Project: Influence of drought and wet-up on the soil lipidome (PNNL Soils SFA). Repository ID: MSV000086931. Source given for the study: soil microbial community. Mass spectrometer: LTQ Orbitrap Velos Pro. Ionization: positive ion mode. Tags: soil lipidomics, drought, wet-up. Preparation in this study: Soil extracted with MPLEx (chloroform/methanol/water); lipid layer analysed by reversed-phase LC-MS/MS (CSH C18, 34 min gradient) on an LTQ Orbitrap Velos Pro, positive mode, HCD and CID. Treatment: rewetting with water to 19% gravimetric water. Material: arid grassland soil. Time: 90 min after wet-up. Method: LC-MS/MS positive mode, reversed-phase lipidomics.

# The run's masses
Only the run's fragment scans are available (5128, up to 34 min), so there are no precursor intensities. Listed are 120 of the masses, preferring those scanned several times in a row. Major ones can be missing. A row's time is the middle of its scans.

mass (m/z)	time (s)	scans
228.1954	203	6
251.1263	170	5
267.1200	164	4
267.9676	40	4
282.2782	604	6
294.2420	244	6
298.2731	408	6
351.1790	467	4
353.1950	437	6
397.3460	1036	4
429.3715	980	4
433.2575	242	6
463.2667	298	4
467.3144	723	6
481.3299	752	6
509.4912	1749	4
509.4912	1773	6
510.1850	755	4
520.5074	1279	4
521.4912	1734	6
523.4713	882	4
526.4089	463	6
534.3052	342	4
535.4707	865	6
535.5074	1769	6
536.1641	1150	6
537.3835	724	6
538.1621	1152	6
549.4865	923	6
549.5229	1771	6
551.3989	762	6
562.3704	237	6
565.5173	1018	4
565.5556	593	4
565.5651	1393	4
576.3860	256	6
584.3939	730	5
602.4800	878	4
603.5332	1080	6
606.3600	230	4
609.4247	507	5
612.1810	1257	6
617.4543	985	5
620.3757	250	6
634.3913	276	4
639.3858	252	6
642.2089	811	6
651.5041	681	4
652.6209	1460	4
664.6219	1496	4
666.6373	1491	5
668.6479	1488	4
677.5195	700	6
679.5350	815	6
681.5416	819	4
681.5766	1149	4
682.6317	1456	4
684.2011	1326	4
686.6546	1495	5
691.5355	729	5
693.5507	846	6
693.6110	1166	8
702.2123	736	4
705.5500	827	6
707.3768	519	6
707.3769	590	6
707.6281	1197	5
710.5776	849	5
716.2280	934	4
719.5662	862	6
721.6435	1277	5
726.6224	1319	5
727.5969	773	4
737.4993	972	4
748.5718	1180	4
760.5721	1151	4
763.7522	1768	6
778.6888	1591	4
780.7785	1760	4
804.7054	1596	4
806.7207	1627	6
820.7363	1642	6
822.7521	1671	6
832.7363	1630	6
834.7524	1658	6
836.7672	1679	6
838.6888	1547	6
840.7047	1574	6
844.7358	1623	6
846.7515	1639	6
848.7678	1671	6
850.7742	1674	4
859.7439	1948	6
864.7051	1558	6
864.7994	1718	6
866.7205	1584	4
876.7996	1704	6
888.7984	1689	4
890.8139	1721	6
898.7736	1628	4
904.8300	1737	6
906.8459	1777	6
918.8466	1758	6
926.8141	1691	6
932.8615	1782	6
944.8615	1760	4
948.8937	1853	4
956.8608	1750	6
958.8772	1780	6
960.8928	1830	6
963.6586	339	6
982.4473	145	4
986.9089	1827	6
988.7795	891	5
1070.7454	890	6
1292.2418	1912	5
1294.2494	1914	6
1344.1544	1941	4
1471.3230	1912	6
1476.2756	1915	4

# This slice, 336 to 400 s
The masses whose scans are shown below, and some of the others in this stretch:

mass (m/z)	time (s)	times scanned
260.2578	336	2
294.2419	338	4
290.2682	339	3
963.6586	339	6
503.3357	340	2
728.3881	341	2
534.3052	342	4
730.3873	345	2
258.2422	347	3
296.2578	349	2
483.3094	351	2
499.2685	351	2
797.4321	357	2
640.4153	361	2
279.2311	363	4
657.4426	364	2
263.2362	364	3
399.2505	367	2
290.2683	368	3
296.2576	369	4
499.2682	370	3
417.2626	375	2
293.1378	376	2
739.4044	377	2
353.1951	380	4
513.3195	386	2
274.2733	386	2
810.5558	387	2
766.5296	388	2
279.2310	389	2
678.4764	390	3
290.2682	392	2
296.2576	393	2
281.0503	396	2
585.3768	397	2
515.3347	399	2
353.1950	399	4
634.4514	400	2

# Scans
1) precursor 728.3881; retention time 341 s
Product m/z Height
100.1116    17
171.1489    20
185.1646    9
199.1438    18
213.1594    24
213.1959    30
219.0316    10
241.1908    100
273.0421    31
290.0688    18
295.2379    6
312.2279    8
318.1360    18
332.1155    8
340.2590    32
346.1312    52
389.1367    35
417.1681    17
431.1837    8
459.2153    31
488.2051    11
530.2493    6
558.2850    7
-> Low-mass fragments fit 171.1489 C9H19N2O+, 100.1116 C6H14N+. No formula scored well. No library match.

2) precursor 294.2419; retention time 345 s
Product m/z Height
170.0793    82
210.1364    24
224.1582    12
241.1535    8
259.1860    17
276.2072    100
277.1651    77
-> Composition C18H32NO2+; not identified further. This scan alone may not settle the call. Much of the strong signal is not assigned to this ion.

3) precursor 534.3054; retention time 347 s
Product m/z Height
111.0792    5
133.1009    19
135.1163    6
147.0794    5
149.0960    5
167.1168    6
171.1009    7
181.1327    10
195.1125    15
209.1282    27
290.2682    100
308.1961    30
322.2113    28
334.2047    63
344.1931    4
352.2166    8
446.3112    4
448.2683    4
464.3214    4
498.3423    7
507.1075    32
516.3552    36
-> Best ion formula, uncertain: C29H44NO8+. The call may need more than this one scan. Confidence 0.61.
Assigned peaks:
- 111.0792 C7H11O+
- 133.1009 C10H13+
- 135.1163 C10H15+
- 147.0794 C10H11O+
- 149.0960 C10H13O+
- 171.1009 C9H15O3+
- 290.2682 C16H36NO3+
- 308.1961 C18H28O4+•
- 322.2113 C19H30O4+•
- 448.2683 C25H38NO6+ (C4H6O2 lost)

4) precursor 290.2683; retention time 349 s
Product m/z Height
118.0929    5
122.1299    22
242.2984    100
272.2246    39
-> Best ion formula, uncertain: C16H36NO3+. This scan alone may not settle the call. Much of the strong signal is not assigned to this ion.

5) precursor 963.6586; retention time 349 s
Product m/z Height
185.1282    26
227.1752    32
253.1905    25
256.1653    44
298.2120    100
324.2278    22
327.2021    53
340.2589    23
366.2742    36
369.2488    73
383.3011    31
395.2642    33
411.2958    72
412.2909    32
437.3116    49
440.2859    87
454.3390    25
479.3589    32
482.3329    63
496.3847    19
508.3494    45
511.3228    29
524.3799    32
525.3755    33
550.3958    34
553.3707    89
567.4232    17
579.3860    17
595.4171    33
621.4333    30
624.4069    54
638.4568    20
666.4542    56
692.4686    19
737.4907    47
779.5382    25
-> C48H87N10O10+; most likely C24H43N5O5 as [2M+H]+. No structure assigned. Another ion of the same compound would help confirm this. Confidence 0.76.
Assigned peaks:
- 185.1282 C9H17N2O2+
- 227.1752 C12H23N2O2+
- 253.1905 C14H25N2O2+
- 256.1653 C12H22N3O3+
- 298.2120 C15H28N3O3+
- 324.2278 C17H30N3O3+
- 340.2589 C18H34N3O3+
- 366.2742 C20H36N3O3+
- 383.3011 C20H39N4O3+

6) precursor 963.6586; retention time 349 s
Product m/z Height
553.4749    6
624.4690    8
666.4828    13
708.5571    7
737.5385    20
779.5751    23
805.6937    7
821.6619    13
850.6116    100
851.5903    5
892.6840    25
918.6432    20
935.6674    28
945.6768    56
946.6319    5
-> C48H87N10O10+; most likely C24H43N5O5 as [2M+H]+. No structure assigned. Another ion of the same compound would help confirm this. Confidence 0.74.
Assigned peaks:
- 851.5903 C43H79N8O9+
- 935.6674 C47H87N10O9+ (CO lost)
- 946.6319 C48H84N9O10+ (NH3 lost)

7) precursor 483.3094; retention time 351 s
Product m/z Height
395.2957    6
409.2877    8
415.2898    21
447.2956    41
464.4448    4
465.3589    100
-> Composition C30H43O5+; not identified further. This scan alone may not settle the call. Much of the strong signal is not assigned to this ion.

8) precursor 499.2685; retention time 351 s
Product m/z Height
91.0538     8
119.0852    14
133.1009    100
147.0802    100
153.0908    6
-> Best ion formula, uncertain: C29H39O7+. Confidence 0.63.
Assigned peaks:
- 91.0538 C7H7+
- 119.0852 C9H11+
- 133.1009 C10H13+
- 147.0802 C10H11O+
- 153.0908 C9H13O2+

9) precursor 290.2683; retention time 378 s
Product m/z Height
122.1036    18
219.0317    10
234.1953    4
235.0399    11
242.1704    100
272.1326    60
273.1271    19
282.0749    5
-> Best ion formula, uncertain: C16H36NO3+. Much of the strong signal is not assigned to this ion.

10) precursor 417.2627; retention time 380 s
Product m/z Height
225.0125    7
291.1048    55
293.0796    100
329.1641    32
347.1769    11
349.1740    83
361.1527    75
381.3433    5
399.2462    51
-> Composition C25H37O5+; not identified further. This scan alone may not settle the call. Much of the strong signal is not assigned to this ion.

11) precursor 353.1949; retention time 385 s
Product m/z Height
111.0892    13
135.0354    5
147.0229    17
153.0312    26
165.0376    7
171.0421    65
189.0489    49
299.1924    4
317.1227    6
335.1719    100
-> Composition C19H29O6+; not identified further. This scan alone may not settle the call. Much of the strong signal is not assigned to this ion.

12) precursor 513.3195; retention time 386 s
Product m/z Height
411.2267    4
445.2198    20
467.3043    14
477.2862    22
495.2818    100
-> Composition C31H45O6+; not identified further. This scan alone may not settle the call. Much of the strong signal is not assigned to this ion.

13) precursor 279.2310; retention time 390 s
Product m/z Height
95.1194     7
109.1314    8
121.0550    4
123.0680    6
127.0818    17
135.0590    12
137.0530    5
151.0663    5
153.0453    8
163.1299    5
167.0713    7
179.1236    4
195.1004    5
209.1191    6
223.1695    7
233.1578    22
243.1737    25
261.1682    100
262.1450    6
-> Composition C18H31O2+; not identified further. This scan alone may not settle the call. Much of the strong signal is not assigned to this ion.

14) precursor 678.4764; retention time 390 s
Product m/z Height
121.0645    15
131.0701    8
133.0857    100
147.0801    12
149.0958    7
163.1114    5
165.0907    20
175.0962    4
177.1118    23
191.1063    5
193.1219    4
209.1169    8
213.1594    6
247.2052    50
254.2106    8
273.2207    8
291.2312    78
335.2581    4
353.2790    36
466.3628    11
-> Tentatively CCCCCCCCCc1ccc(OCCOCCOCCOCCOCCOCCOCCOCCOCCOCCO)cc1 or a related isomer (C35H64O11, [M+NH4]+). Confidence 0.52. Class: Phenol ethers.
Chance of each structure for C35H64O11 [M+NH4]+:
- CCCCCCCCCc1ccc(OCCOCCOCCOCCOCCOCCOCCOCCOCCOCCO)cc1: 0.34
- CC(C)CC(C)CC(C)c1ccc(OCCOCCOCCOCCOCCOCCOCCOCCOCCOCCO)cc1: 0.06
- CCC(C)CCC(CC)c1ccc(OCCOCCOCCOCCOCCOCCOCCOCCOCCOCCO)cc1: 0.06
- CCCCCCC(C)(C)c1ccc(OCCOCCOCCOCCOCCOCCOCCOCCOCCOCCO)cc1: 0.04
- CC(C)CCCCCCc1ccc(OCCOCCOCCOCCOCCOCCOCCOCCOCCOCCO)cc1: 0.03
- not listed: 0.47
Assigned peaks:
- 121.0645 C8H9O+
- 131.0701 C6H11O3+
- 133.0857 C6H13O3+
- 147.0801 C10H11O+
- 149.0958 C10H13O+
- 163.1114 C11H15O+
- 165.0907 C10H13O2+
- 175.0962 C8H15O4+
- 177.1118 C8H17O4+
- 191.1063 C12H15O2+
- 193.1219 C12H17O2+
- 209.1169 C12H17O3+
- 247.2052 C17H27O+
- 254.2106 C15H28NO2+
- 273.2207 C19H29O+
- 291.2312 C19H31O2+
- 335.2581 C21H35O3+
- 466.3628 C28H50O5+•

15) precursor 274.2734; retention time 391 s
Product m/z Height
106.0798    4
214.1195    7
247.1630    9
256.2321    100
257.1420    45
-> Composition C16H36NO2+; not identified further. Much of the strong signal is not assigned to this ion.

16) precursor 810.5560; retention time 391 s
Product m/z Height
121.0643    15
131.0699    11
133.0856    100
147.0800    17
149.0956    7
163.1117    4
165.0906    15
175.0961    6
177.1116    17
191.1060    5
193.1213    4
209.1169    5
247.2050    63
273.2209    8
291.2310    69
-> Tentatively CCCCCCCCCc1ccc(OCCOCCOCCOCCOCCOCCOCCOCCOCCOCCOCCOCCOCCO)cc1 or a related isomer (C41H76O14, [M+NH4]+). Confidence 0.53. Class: Phenol ethers.
Chance of each structure for C41H76O14 [M+NH4]+:
- CCCCCCCCCc1ccc(OCCOCCOCCOCCOCCOCCOCCOCCOCCOCCOCCOCCOCCO)cc1: 0.38
- CCC(C)CCC(CC)c1ccc(OCCOCCOCCOCCOCCOCCOCCOCCOCCOCCOCCOCCOCCO)cc1: 0.06
- CCCCCCC(C)(C)c1ccc(OCCOCCOCCOCCOCCOCCOCCOCCOCCOCCOCCOCCOCCO)cc1: 0.05
- CCCCCC(C)(CC)c1ccc(OCCOCCOCCOCCOCCOCCOCCOCCOCCOCCOCCOCCOCCO)cc1: 0.04
- not listed: 0.47
Assigned peaks:
- 121.0643 C8H9O+
- 131.0699 C6H11O3+
- 133.0856 C6H13O3+
- 147.0800 C10H11O+
- 149.0956 C10H13O+
- 163.1117 C11H15O+
- 165.0906 C10H13O2+
- 175.0961 C8H15O4+
- 177.1116 C8H17O4+
- 191.1060 C12H15O2+
- 193.1213 C12H17O2+
- 209.1169 C12H17O3+
- 247.2050 C17H27O+
- 273.2209 C19H29O+
- 291.2310 C19H31O2+

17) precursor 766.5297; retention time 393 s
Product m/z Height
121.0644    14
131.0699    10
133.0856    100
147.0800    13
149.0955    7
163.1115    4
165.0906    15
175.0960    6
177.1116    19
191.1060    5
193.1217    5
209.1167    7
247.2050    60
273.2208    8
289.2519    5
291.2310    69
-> Tentatively CCCCCCCCCc1ccc(OCCOCCOCCOCCOCCOCCOCCOCCOCCOCCOCCOCCO)cc1 or a related isomer (C39H72O13, [M+NH4]+). Confidence 0.53. Class: Phenol ethers.
Chance of each structure for C39H72O13 [M+NH4]+:
- CCCCCCCCCc1ccc(OCCOCCOCCOCCOCCOCCOCCOCCOCCOCCOCCOCCO)cc1: 0.36
- CCC(C)CCC(CC)c1ccc(OCCOCCOCCOCCOCCOCCOCCOCCOCCOCCOCCOCCO)cc1: 0.04
- CCCCCCC(C)(C)c1ccc(OCCOCCOCCOCCOCCOCCOCCOCCOCCOCCOCCOCCO)cc1: 0.03
- not listed: 0.57
Assigned peaks:
- 121.0644 C8H9O+
- 131.0699 C6H11O3+
- 133.0856 C6H13O3+
- 147.0800 C10H11O+
- 149.0955 C10H13O+
- 163.1115 C11H15O+
- 165.0906 C10H13O2+
- 175.0960 C8H15O4+
- 177.1116 C8H17O4+
- 191.1060 C12H15O2+
- 193.1217 C12H17O2+
- 209.1167 C12H17O3+
- 247.2050 C17H27O+
- 273.2208 C19H29O+
- 289.2519 C20H33O+
- 291.2310 C19H31O2+

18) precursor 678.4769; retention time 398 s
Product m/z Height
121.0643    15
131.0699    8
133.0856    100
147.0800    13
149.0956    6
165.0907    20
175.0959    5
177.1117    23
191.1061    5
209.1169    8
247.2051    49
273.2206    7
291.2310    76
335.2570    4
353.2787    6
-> Tentatively CCCCCCCCCc1ccc(OCCOCCOCCOCCOCCOCCOCCOCCOCCOCCO)cc1 or a related isomer (C35H64O11, [M+NH4]+). Confidence 0.53. Class: Phenol ethers.
Chance of each structure for C35H64O11 [M+NH4]+:
- CCCCCCCCCc1ccc(OCCOCCOCCOCCOCCOCCOCCOCCOCCOCCO)cc1: 0.34
- CC(C)CC(C)CC(C)c1ccc(OCCOCCOCCOCCOCCOCCOCCOCCOCCOCCO)cc1: 0.06
- CCC(C)CCC(CC)c1ccc(OCCOCCOCCOCCOCCOCCOCCOCCOCCOCCO)cc1: 0.06
- CCCCCCC(C)(C)c1ccc(OCCOCCOCCOCCOCCOCCOCCOCCOCCOCCO)cc1: 0.04
- CC(C)CCCCCCc1ccc(OCCOCCOCCOCCOCCOCCOCCOCCOCCOCCO)cc1: 0.03
- not listed: 0.47
Assigned peaks:
- 121.0643 C8H9O+
- 131.0699 C6H11O3+
- 133.0856 C6H13O3+
- 147.0800 C10H11O+
- 149.0956 C10H13O+
- 165.0907 C10H13O2+
- 175.0959 C8H15O4+
- 177.1117 C8H17O4+
- 191.1061 C12H15O2+
- 209.1169 C12H17O3+
- 247.2051 C17H27O+
- 273.2206 C19H29O+
- 291.2310 C19H31O2+
- 335.2570 C21H35O3+

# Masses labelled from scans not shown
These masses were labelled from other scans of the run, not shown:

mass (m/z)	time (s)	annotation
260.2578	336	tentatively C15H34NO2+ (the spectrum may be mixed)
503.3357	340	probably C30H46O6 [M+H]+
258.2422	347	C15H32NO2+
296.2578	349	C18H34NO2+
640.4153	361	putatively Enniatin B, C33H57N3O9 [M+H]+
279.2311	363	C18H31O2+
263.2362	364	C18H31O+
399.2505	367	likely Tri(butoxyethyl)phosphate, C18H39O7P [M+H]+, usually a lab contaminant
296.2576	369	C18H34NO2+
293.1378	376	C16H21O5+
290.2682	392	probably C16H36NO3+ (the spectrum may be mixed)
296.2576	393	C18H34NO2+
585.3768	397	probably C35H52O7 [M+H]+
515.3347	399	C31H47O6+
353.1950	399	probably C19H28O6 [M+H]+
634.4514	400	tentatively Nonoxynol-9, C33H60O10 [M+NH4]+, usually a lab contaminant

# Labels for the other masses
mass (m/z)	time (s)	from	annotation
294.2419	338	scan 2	probably C18H32NO2+ (the spectrum may be mixed)
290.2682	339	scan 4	tentatively C16H36NO3+ (the spectrum may be mixed)
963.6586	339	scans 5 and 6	probably C24H43N5O5 [2M+H]+
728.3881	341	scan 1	unknown
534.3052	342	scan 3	tentatively C29H44NO8+
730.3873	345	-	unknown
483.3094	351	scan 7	probably C30H43O5+ (the spectrum may be mixed)
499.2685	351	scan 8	tentatively C29H39O7+
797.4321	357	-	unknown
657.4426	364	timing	probably [M+NH4]+ of the molecule that gives 640.4153 (putatively Enniatin B)
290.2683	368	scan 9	tentatively C16H36NO3+ (the spectrum may be mixed)
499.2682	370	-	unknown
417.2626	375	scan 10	probably C25H37O5+ (the spectrum may be mixed)
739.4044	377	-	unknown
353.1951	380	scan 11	probably C19H29O6+ (the spectrum may be mixed)
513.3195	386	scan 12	probably C31H45O6+ (the spectrum may be mixed)
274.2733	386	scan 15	probably C16H36NO2+ (the spectrum may be mixed)
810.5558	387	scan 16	tentatively CCCCCCCCCc1ccc(OCCOCCOCCOCCOCCOCCOCCOCCOCCOCCOCCOCCOCCO)cc1 or an isomer, C41H76O14 [M+NH4]+, usually a lab contaminant
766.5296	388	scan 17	tentatively CCCCCCCCCc1ccc(OCCOCCOCCOCCOCCOCCOCCOCCOCCOCCOCCOCCO)cc1 or an isomer, C39H72O13 [M+NH4]+, usually a lab contaminant
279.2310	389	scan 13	probably C18H31O2+ (the spectrum may be mixed)
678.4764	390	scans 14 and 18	tentatively CCCCCCCCCc1ccc(OCCOCCOCCOCCOCCOCCOCCOCCOCCOCCO)cc1 or an isomer, C35H64O11 [M+NH4]+, usually a lab contaminant
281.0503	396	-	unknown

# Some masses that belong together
- At 361 s, 2 masses probably come from one molecule, putatively Enniatin B (C33H57N3O9): 640.4153 [M+H]+ and 657.4426 [M+NH4]+.